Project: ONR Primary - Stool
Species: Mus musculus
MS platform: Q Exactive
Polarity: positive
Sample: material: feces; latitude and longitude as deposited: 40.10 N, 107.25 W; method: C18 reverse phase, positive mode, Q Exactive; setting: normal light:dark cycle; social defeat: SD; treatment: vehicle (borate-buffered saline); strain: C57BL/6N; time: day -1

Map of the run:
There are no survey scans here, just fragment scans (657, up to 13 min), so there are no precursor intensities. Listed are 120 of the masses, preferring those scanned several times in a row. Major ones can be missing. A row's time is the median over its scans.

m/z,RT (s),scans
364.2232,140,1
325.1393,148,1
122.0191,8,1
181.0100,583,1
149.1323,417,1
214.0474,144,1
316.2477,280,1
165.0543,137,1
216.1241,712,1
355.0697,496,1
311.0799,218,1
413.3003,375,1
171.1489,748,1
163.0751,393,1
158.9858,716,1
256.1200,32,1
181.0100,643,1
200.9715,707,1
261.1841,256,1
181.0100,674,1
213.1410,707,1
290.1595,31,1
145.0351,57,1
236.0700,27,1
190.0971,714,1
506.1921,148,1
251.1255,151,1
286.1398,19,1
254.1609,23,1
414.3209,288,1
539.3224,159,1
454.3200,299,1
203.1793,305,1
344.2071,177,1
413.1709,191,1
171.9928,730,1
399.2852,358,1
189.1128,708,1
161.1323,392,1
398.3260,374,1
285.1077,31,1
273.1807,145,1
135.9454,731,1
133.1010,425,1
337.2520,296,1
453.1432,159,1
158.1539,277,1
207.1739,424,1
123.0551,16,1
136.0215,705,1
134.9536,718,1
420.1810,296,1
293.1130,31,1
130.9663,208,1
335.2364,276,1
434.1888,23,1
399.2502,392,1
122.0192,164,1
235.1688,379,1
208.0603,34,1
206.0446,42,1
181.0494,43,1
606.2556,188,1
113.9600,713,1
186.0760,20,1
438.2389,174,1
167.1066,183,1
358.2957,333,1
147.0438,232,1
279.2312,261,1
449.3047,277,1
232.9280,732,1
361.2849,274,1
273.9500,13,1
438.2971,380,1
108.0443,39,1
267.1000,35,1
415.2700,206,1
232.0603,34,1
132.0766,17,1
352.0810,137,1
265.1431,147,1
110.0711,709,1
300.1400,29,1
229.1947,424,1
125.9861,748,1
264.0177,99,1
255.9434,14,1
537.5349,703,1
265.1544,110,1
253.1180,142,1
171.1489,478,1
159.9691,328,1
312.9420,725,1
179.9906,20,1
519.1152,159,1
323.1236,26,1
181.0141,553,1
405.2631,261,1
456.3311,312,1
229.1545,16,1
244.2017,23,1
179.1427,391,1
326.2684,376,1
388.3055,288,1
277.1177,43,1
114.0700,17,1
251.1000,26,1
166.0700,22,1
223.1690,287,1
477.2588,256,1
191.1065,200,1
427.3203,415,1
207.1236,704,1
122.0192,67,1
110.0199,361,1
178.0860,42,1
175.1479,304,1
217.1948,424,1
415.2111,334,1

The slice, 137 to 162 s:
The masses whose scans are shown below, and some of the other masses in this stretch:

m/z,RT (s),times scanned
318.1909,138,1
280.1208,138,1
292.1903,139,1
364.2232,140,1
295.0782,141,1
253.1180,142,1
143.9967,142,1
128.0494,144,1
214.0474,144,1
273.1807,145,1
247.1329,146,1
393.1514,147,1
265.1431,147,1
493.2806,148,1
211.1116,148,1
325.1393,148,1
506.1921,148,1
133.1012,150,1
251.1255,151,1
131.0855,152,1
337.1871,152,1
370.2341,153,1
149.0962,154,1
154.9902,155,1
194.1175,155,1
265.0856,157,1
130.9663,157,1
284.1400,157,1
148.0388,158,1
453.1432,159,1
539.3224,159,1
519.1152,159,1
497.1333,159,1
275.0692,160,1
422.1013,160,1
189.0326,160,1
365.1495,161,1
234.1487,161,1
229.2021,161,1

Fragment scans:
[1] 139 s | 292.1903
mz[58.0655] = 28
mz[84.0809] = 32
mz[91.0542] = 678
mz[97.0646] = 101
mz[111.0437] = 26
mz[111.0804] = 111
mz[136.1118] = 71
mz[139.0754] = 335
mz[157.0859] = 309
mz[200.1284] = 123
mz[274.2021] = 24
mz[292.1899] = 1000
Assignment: Tentative composition C17H26NO3+. Estimated probability 0.88. Likely class: Benzene and substituted derivatives.
Peak formulas, by exact mass:
- m/z 292.1899 C17H26NO3+ (precursor)
- m/z 200.1284 C10H18NO3+ (C7H8 lost)
- m/z 157.0859 C8H13O3+ (C9H13N lost)
- m/z 139.0754 C8H11O2+ (C9H15NO lost)
- m/z 136.1118 C9H14N+ (C8H12O3 lost)
- m/z 111.0804 C7H11O+ (C10H15NO2 lost)
- m/z 97.0646 C6H9O+ (C11H17NO2 lost)
- m/z 91.0542 C7H7+
- m/z 84.0809 C5H10N+
- m/z 58.0655 C3H8N+

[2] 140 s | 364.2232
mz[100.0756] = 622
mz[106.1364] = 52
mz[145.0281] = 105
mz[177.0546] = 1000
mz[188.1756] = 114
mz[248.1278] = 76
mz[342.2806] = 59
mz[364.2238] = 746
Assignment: C19H30N3O4+; most likely C19H29N3O4 as [M+H]+. No structure assigned. Estimated probability 0.97.
Ranked candidates for C19H29N3O4 [M+H]+:
- COc1cc(C=CC(=O)NCCCCNCCCNC(C)=O)ccc1O (in silico): 0.17
- other: 0.83
Peak formulas, by exact mass:
- m/z 364.2238 C19H30N3O4+ (precursor)
- m/z 248.1278 C14H18NO3+ (C5H12N2O lost)
- m/z 188.1756 C9H22N3O+ (C10H8O3 lost)
- m/z 177.0546 C10H9O3+ (C9H21N3O lost)
- m/z 145.0281 C9H5O2+
- m/z 100.0756 C5H10NO+

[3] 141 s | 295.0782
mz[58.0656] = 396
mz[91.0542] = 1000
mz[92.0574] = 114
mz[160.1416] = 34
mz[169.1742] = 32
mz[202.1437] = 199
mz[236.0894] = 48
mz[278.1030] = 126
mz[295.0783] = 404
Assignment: C10H19N2O4S2+; most likely C10H18N2O4S2 as [M+H]+. No structure assigned. This scan alone may not settle the call. Estimated probability 0.75.
Ranked candidates for C10H18N2O4S2 [M+H]+:
- CCC(C)C1=NC(C(=O)NCCS(=O)(=O)O)CS1: 0.34
- other: 0.66
Peak formulas, by exact mass:
- m/z 295.0783 C10H19N2O4S2+ (precursor)
- m/z 91.0542 C7H7+
- m/z 58.0656 C3H8N+

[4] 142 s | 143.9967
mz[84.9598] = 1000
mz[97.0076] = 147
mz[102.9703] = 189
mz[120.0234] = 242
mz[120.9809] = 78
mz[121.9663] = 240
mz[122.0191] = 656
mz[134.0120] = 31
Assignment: Likely inorganic or metal-containing ion. This scan alone may not settle the call. Estimated probability 0.78.

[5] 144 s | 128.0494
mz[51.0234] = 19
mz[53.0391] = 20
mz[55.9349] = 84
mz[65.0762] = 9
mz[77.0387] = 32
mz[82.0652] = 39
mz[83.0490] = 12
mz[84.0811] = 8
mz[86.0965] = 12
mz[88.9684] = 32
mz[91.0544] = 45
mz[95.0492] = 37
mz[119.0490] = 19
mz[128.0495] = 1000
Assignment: Tentative composition C9H6N+. Another ion of the same compound would help confirm this.

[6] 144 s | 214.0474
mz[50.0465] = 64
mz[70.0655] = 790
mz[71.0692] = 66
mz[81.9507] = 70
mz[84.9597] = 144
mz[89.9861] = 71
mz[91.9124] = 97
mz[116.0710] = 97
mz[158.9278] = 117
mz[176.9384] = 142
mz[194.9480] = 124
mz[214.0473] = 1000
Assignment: Tentative composition C10H9NNaO3+. Another ion of the same compound would help confirm this.

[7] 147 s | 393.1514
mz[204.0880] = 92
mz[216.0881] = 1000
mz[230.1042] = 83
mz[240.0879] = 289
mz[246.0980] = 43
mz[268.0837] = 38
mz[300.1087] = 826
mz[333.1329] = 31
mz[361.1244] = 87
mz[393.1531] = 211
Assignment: Tentatively COC(=O)NC(C(=O)OC)C(O)Cc1c(C)nc2n(C)c3nc[nH]c3c(=O)n12 (C16H20N6O6, [M+H]+). Estimated probability 0.67. Likely class: Carboxylic acids and derivatives.
Ranked candidates for C16H20N6O6 [M+H]+:
- COC(=O)NC(C(=O)OC)C(O)Cc1c(C)nc2n(C)c3nc[nH]c3c(=O)n12: 0.67
- COC(=O)NC(CC(O)c1c(C)nc2n(C)c3nc[nH]c3c(=O)n12)C(=O)OC (in silico): 0.03
- other: 0.30
Peak formulas, by exact mass:
- m/z 393.1531 C16H21N6O6+ (precursor)
- m/z 361.1244 C15H17N6O5+ (CH4O lost)
- m/z 300.1087 C14H14N5O3+ (C2H7NO3 lost)
- m/z 240.0879 C12H10N5O+ (C4H11NO5 lost)
- m/z 230.1042 C11H12N5O+ (C5H9NO5 lost)
- m/z 216.0881 C10H10N5O+ (C6H11NO5 lost)
- m/z 204.0880 C9H10N5O+ (C7H11NO5 lost)

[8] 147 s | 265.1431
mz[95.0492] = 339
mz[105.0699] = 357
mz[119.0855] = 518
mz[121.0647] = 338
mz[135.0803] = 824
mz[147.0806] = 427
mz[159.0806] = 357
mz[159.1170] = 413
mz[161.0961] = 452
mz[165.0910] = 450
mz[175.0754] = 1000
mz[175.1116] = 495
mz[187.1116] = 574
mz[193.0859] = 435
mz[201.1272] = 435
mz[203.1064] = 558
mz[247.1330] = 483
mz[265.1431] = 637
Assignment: The ion is C15H21O4+. Estimated probability 1.00.
Peak formulas, by exact mass:
- m/z 265.1431 C15H21O4+ (precursor)
- m/z 247.1330 C15H19O3+ (H2O lost)
- m/z 203.1064 C13H15O2+ (C2H6O2 lost)
- m/z 201.1272 C14H17O+ (CH2O2 + H2O lost)
- m/z 193.0859 C11H13O3+ (C4H8O lost)
- m/z 187.1116 C13H15O+ (C2H6O3 lost)
- m/z 175.1116 C12H15O+ (C3H6O3 lost)
- m/z 175.0754 C11H11O2+ (C4H10O2 lost)
- m/z 165.0910 C10H13O2+ (C5H8O2 lost)
- m/z 161.0961 C11H13O+ (C4H8O3 lost)
- m/z 159.1170 C12H15+ (C3H6O4 lost)
- m/z 159.0806 C11H11O+ (C4H10O3 lost)
- m/z 147.0806 C10H11O+ (C5H10O3 lost)
- m/z 135.0803 C9H11O+ (C6H10O3 lost)
- m/z 121.0647 C8H9O+ (C7H12O3 lost)
- m/z 119.0855 C9H11+ (C6H10O4 lost)
- m/z 105.0699 C8H9+ (C7H12O4 lost)
- m/z 95.0492 C6H7O+ (C9H14O3 lost)

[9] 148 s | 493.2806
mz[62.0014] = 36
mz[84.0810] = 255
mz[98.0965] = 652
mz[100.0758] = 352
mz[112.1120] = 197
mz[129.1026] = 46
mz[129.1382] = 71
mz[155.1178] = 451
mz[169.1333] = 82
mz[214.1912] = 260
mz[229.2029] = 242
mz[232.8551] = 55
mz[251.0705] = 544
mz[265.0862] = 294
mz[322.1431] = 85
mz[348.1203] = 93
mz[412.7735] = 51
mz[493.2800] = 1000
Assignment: C28H37N4O4+; most likely C28H36N4O4 as [M+H]+. No structure assigned. Estimated probability 0.95.
Ranked candidates for C28H36N4O4 [M+H]+:
- O=C1C2c3cc(ccc3OC2c2ccc(O)cc2)C2CC(O)=NCCCN1CCCCNCCCN2: 0.28
- O=C1CC2NCCCNCCCCN(CCCN1)C(=O)C=Cc1ccc(O)c(c1)Oc1ccc2cc1: 0.17
- O=C1CC2NCCCCNCCCN(CCCN1)C(=O)C1c3cc2ccc3OC1c1ccc(O)cc1: 0.05
- O=C1CC2NCCCNCCCCN(CCCN1)C(=O)C1c3c(cccc32)OC1c1ccc(O)cc1: 0.04
- other: 0.46
Peak formulas, by exact mass:
- m/z 493.2800 C28H37N4O4+ (precursor)
- m/z 348.1203 C19H16N4O3+•
- m/z 322.1431 C20H20NO3+ (C8H17N3O lost)
- m/z 265.0862 C17H13O3+
- m/z 251.0705 C16H11O3+
- m/z 229.2029 C11H25N4O+
- m/z 214.1912 C11H24N3O+
- m/z 169.1333 C9H17N2O+
- m/z 155.1178 C8H15N2O+
- m/z 129.1382 C7H17N2+
- m/z 129.1026 C6H13N2O+
- m/z 112.1120 C7H14N+
- m/z 100.0758 C5H10NO+
- m/z 98.0965 C6H12N+
- m/z 84.0810 C5H10N+

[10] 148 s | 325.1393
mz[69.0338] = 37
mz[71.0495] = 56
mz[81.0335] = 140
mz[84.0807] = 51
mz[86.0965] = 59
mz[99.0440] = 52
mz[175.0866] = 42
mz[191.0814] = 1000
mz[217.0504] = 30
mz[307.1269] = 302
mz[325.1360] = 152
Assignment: Likely Quinoxalinedione + 2Methyl +, Cc1cc2[nH]c(=O)c(=O)n(CC(O)C(O)C(O)CO)c2cc1C (C15H20N2O6, [M+H]+). Estimated probability 0.83. Likely class: Diazanaphthalenes.
Ranked candidates for C15H20N2O6 [M+H]+:
- Quinoxalinedione + 2Methyl +, Cc1cc2[nH]c(=O)c(=O)n(CC(O)C(O)C(O)CO)c2cc1C: 0.83
- other: 0.17
Peak formulas, by exact mass:
- m/z 325.1360 C15H21N2O6+ (precursor)
- m/z 191.0814 C10H11N2O2+ (C5H10O4 lost)
- m/z 175.0866 C10H11N2O+ (C5H10O5 lost)
- m/z 99.0440 C5H7O2+
- m/z 86.0965 C5H12N+
- m/z 84.0807 C5H10N+
- m/z 81.0335 C5H5O+
- m/z 71.0495 C4H7O+

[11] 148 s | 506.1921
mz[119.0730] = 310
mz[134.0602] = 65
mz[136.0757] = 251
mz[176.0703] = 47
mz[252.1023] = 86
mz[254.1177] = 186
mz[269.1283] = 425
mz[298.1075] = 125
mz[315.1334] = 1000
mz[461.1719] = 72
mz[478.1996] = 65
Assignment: C27H28N3O7+; most likely C27H27N3O7 as [M+H]+. No structure assigned. Estimated probability 0.95. Likely class: Carboxylic acids and derivatives.
Peak formulas, by exact mass:
- m/z 478.1996 C26H28N3O6+ (CO lost)
- m/z 461.1719 C26H25N2O6+ (CH3NO lost)
- m/z 315.1334 C17H19N2O4+ (C10H9NO3 lost)
- m/z 298.1075 C17H16NO4+
- m/z 269.1283 C16H17N2O2+
- m/z 254.1177 C16H16NO2+
- m/z 252.1023 C16H14NO2+
- m/z 176.0703 C10H10NO2+
- m/z 136.0757 C8H10NO+
- m/z 134.0602 C8H8NO+
- m/z 119.0730 C8H9N+•

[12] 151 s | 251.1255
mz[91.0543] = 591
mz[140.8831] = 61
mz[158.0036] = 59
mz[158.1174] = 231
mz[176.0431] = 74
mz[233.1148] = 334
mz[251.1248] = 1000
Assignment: C12H20NaO4+; most likely C12H20O4 as [M+Na]+. No structure assigned. Estimated probability 0.71.
Peak formulas, by exact mass:
- m/z 251.1248 C12H20NaO4+ (precursor)
- m/z 233.1148 C12H18NaO3+ (H2O lost)
- m/z 91.0543 C7H7+

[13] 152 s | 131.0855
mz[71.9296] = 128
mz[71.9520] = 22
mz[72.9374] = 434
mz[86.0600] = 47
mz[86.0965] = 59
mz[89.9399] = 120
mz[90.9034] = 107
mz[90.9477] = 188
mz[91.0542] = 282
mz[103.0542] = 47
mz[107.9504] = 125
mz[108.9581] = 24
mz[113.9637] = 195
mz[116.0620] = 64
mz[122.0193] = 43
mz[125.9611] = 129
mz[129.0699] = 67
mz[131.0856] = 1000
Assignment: Neutral losses: C2H4 to 103.0542. Fragments with one fitting formula: 129.0699 C10H9+, 103.0542 C8H7+, 91.0542 C7H7+. Commonly read as 91.0542 (benzyl or tropylium), though other structures fit.

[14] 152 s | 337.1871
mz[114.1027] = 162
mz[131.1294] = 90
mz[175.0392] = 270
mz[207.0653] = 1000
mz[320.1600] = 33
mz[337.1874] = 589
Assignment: Tentatively Sinapoylagmatine, COc1cc(C=CC(=O)NCCCCN=C(N)N)cc(OC)c1O (C16H24N4O4, [M+H]+). Estimated probability 0.64. Likely class: Cinnamic acids and derivatives.
Ranked candidates for C16H24N4O4 [M+H]+:
- Sinapoylagmatine, COc1cc(C=CC(=O)NCCCCN=C(N)N)cc(OC)c1O: 0.64
- other: 0.36
Peak formulas, by exact mass:
- m/z 337.1874 C16H25N4O4+ (precursor)
- m/z 207.0653 C11H11O4+ (C5H14N4 lost)
- m/z 175.0392 C10H7O3+ (C6H18N4O lost)
- m/z 131.1294 C5H15N4+
- m/z 114.1027 C5H12N3+

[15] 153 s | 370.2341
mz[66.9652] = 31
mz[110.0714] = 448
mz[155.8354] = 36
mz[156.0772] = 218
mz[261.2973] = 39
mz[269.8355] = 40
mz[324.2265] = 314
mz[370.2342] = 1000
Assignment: Tentative composition C18H32N3O5+. Estimated probability 0.84. Likely class: Carboxylic acids and derivatives.
Peak formulas, by exact mass:
- m/z 370.2342 C18H32N3O5+ (precursor)
- m/z 324.2265 C17H30N3O3+ (CH2O2 lost)
- m/z 156.0772 C6H10N3O2+
- m/z 110.0714 C5H8N3+

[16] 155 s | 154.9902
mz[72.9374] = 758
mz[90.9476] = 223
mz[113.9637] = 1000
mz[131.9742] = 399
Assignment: Likely inorganic or metal-containing ion. Estimated probability 0.80.

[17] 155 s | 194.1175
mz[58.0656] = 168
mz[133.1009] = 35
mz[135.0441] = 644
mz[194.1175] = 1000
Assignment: Tentatively (4-carboxyphenyl)methyl-trimethylazanium, C[N+](C)(C)Cc1ccc(C(=O)O)cc1 (C11H16NO2, [M]+). Estimated probability 0.58.
Ranked candidates for C11H16NO2 [M]+:
- (4-carboxyphenyl)methyl-trimethylazanium, C[N+](C)(C)Cc1ccc(C(=O)O)cc1: 0.58
- (3-carboxyphenyl)methyl-trimethylazanium, C[N+](C)(C)Cc1cccc(C(=O)O)c1: 0.06
- other: 0.36
Peak formulas, by exact mass:
- m/z 194.1175 C11H16NO2+ (precursor)
- m/z 135.0441 C8H7O2+ (C3H9N lost)
- m/z 133.1009 C10H13+ (CH3NO2 lost)
- m/z 58.0656 C3H8N+ (C8H8O2 lost)

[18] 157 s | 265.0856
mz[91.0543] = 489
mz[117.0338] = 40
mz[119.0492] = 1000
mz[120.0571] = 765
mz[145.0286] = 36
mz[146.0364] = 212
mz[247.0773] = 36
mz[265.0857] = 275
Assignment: The ion is C17H13O3+. Estimated probability 0.98.
Peak formulas, by exact mass:
- m/z 265.0857 C17H13O3+ (precursor)
- m/z 146.0364 C9H6O2+•
- m/z 120.0571 C8H8O+•
- m/z 119.0492 C8H7O+ (C9H6O2 lost)
- m/z 91.0543 C7H7+ (C10H6O3 lost)

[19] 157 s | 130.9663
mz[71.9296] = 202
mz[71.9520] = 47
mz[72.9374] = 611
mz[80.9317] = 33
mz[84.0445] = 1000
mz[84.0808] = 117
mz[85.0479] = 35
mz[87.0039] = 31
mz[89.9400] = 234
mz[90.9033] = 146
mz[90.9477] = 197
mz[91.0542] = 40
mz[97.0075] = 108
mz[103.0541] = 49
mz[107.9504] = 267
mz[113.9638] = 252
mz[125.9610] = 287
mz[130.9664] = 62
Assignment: Likely iron adduct ion: FeC2H5NO2+. Estimated probability 0.97.

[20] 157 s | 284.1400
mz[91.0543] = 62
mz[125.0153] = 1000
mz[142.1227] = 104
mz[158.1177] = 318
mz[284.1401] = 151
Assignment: C15H23ClNO2+; most likely C15H22ClNO2 as [M+H]+. No structure assigned. Estimated probability 0.72.
Peak formulas, by exact mass:
- m/z 284.1401 C15H23ClNO2+ (precursor)
- m/z 158.1177 C8H16NO2+ (C7H7Cl lost)
- m/z 142.1227 C8H16NO+ (C7H7ClO lost)
- m/z 125.0153 C7H6Cl+ (C8H17NO2 lost)
- m/z 91.0543 C7H7+ (C8H16ClNO2 lost)

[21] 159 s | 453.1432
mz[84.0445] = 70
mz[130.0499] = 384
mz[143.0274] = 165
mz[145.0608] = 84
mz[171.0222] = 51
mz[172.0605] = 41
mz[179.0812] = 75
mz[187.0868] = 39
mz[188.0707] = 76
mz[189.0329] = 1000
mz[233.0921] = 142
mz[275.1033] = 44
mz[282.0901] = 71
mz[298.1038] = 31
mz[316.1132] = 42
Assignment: C19H25N4O7S+; most likely C19H24N4O7S as [M+H]+. No structure assigned. Estimated probability 0.74.
Ranked candidates for C19H24N4O7S [M+H]+:
- CC(=O)NC(CCC(=O)NC(CSC=Nc1ccccc1)C(=O)NCC(=O)O)C(=O)O (in silico): 0.18
- other: 0.82
Peak formulas, by exact mass:
- m/z 316.1132 C12H18N3O7+ (C7H7NS lost)
- m/z 282.0901 C12H16N3O3S+ (C7H9NO4 lost)
- m/z 233.0921 C12H13N2O3+
- m/z 188.0707 C11H10NO2+
- m/z 179.0812 C9H11N2O2+
- m/z 172.0605 C7H10NO4+
- m/z 145.0608 C5H9N2O3+
- m/z 143.0274 C5H7N2OS+
- m/z 130.0499 C5H8NO3+
- m/z 84.0445 C4H6NO+

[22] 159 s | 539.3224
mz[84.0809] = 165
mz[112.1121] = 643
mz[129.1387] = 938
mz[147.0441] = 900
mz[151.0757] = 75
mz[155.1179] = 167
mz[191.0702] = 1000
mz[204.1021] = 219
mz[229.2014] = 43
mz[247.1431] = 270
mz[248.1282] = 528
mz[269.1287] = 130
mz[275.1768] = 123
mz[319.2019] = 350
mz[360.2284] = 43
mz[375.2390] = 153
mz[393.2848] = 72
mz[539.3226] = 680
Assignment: C30H43N4O5+; most likely C30H42N4O5 as [M+H]+. No structure assigned. Estimated probability 0.97.
Ranked candidates for C30H42N4O5 [M+H]+:
- COc1ccc(C=CC(=O)N2CCCCNCCCNC(c3ccc(O)cc3)CC(=O)NCCC2)cc1OC (in silico): 0.13
- other: 0.87
Peak formulas, by exact mass:
- m/z 539.3226 C30H43N4O5+ (precursor)
- m/z 393.2848 C21H37N4O3+ (C9H6O2 lost)
- m/z 375.2390 C20H31N4O3+ (C10H12O2 lost)
- m/z 360.2284 C20H30N3O3+ (C10H13NO2 lost)
- m/z 319.2019 C18H27N2O3+
- m/z 269.1287 C16H17N2O2+
- m/z 248.1282 C14H18NO3+
- m/z 247.1431 C14H19N2O2+
- m/z 229.2014 C11H25N4O+
- m/z 204.1021 C12H14NO2+
- m/z 191.0702 C11H11O3+
- m/z 155.1179 C8H15N2O+
- m/z 151.0757 C9H11O2+
- m/z 147.0441 C9H7O2+
- m/z 129.1387 C7H17N2+
- m/z 112.1121 C7H14N+
- m/z 84.0809 C5H10N+

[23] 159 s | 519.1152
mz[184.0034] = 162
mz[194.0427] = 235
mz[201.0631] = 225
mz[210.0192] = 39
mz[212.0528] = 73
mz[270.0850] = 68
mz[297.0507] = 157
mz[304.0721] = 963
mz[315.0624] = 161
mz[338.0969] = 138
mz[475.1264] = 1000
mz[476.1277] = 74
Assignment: C20H24N4NaO9S+; most likely C20H24N4O9S as [M+Na]+. No structure assigned. Estimated probability 0.75. Likely class: Carboxylic acids and derivatives. Another ion of the same compound would help confirm this.
Peak formulas, by exact mass:
- m/z 475.1264 C19H24N4NaO7S+ (CO2 lost)
- m/z 270.0850 C12H13N3NaO3+
- m/z 201.0631 C9H10N2NaO2+
- m/z 194.0427 C7H9NNaO4+

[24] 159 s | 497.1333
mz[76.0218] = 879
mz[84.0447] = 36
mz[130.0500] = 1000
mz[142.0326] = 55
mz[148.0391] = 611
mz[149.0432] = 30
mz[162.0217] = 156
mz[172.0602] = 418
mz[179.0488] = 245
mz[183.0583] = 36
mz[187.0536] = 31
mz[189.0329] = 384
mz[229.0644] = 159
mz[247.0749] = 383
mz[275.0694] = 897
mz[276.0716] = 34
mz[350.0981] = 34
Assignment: Elutes with scan 23, and the two masses fit one molecule, C20H24N4O9S, as [M+Na]+ there and [M+H]+ here. That would make the ion C20H25N4O9S+.
Peak formulas, by exact mass:
- m/z 172.0602 C7H10NO4+
- m/z 162.0217 C5H8NO3S+
- m/z 148.0391 C8H6NO2+
- m/z 142.0326 C6H8NOS+
- m/z 130.0500 C5H8NO3+
- m/z 76.0218 C2H6NS+

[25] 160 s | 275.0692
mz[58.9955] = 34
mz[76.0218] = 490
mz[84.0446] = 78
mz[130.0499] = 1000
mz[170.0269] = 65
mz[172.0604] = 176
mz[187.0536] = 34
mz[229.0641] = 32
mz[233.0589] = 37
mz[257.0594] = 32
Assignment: The ion is C10H15N2O5S+. Estimated probability 0.99. Likely class: Carboxylic acids and derivatives.
Peak formulas, by exact mass:
- m/z 172.0604 C7H10NO4+ (C3H5NOS lost)
- m/z 170.0269 C7H8NO2S+ (C3H7NO3 lost)
- m/z 130.0499 C5H8NO3+ (C5H7NO2S lost)
- m/z 84.0446 C4H6NO+ (C6H9NO4S lost)
- m/z 76.0218 C2H6NS+ (C8H9NO5 lost)

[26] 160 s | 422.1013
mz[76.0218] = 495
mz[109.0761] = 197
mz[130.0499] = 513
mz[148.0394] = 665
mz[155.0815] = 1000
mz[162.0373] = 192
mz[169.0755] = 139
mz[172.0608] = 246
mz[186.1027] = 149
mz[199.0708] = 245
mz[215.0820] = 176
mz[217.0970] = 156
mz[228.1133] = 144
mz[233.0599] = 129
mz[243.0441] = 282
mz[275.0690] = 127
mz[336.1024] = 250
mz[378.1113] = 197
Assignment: Neutral losses: CO2 to 378.1113, C3H2O3 to 336.1024. Candidate ion formulas, none certain: C18H20N3O7S+, score 0.77. If right, neutral C18H19N3O7S, [M+H]+. Under C18H20N3O7S+: assigned product ions: 378.1113 C17H20N3O5S+, 275.0690 C10H15N2O5S+, 228.1133 C13H14N3O+, 217.0970 C12H13N2O2+, 215.0820 C12H11N2O2+, 199.0708 C8H11N2O4+, 186.1027 C11H12N3+, 172.0608 C7H10NO4+, 169.0755 C11H9N2+, 162.0373 C9H8NS+, 155.0815 C7H11N2O2+, 148.0394 C8H6NO2+, 130.0499 C5H8NO3+, 109.0761 C6H9N2+, 76.0218 C2H6NS+.

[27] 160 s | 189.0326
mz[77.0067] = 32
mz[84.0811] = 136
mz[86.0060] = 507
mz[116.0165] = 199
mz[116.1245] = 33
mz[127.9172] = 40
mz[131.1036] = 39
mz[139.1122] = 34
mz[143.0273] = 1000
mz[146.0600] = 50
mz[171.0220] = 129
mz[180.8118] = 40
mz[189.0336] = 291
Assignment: Tentative composition C6H9N2O3S+. Estimated probability 0.82.
Ranked candidates for C6H8N2O3S [M+H]+:
- O=C(O)CNC(=O)C1CSC=N1 (in silico): 0.15
- 2-[[2-(cyanomethylsulfanyl)acetyl]amino]acetic acid, N#CCSCC(=O)NCC(=O)O: 0.06
- other: 0.79
Peak formulas, by exact mass:
- m/z 189.0336 C6H9N2O3S+ (precursor)
- m/z 171.0220 C6H7N2O2S+ (H2O lost)
- m/z 143.0273 C5H7N2OS+ (CH2O2 lost)
- m/z 116.0165 C4H6NOS+ (C2H3NO2 lost)
- m/z 86.0060 C3H4NS+ (C3H5NO3 lost)

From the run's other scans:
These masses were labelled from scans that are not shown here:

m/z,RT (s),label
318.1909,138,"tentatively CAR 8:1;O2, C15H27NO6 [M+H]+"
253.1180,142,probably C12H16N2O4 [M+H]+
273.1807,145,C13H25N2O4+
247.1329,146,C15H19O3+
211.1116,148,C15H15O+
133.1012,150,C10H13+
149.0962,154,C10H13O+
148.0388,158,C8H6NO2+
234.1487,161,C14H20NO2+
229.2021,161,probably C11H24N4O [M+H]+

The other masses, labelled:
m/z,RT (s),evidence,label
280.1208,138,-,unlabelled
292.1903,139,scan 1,tentatively C17H26NO3+
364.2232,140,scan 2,probably C19H29N3O4 [M+H]+
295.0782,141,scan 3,probably C10H18N2O4S2 [M+H]+
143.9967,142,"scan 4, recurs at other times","probably an inorganic or metal-containing ion (perhaps background, or a peak's tail)"
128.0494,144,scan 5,tentatively C9H6N+
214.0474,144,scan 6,tentatively C10H9NNaO3+
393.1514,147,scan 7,"tentatively COC(=O)NC(C(=O)OC)C(O)Cc1c(C)nc2n(C)c3nc[nH]c3c(=O)n12, C16H20N6O6 [M+H]+"
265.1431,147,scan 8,C15H21O4+
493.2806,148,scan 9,probably C28H36N4O4 [M+H]+
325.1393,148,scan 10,"likely Quinoxalinedione + 2Methyl +, C15H20N2O6 [M+H]+"
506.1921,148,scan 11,probably C27H27N3O7 [M+H]+
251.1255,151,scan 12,probably C12H20O4 [M+Na]+
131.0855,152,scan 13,unlabelled
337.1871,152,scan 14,"tentatively Sinapoylagmatine, C16H24N4O4 [M+H]+"
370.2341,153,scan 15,tentatively C18H32N3O5+
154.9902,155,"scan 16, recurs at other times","probably an inorganic or metal-containing ion (perhaps background, or a peak's tail)"
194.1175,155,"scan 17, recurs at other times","tentatively (4-carboxyphenyl)methyl-trimethylazanium, C11H16NO2 [M]+, usually a lab contaminant (perhaps background, or a peak's tail)"
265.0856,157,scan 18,C17H13O3+
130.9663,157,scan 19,probably an iron adduct ion
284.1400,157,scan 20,probably C15H22ClNO2 [M+H]+
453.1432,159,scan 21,probably C19H24N4O7S [M+H]+
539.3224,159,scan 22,probably C30H42N4O5 [M+H]+
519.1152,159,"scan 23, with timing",probably [M+Na]+ of the molecule that gives 497.1333 (C20H24N4O9S)
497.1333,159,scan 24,probably C20H24N4O9S [M+H]+
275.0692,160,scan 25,C10H15N2O5S+
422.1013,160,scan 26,unlabelled
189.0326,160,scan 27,tentatively C6H9N2O3S+
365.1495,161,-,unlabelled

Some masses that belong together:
- At 159 s, 2 masses probably come from one molecule, C20H24N4O9S: 497.1333 [M+H]+ and 519.1152 [M+Na]+.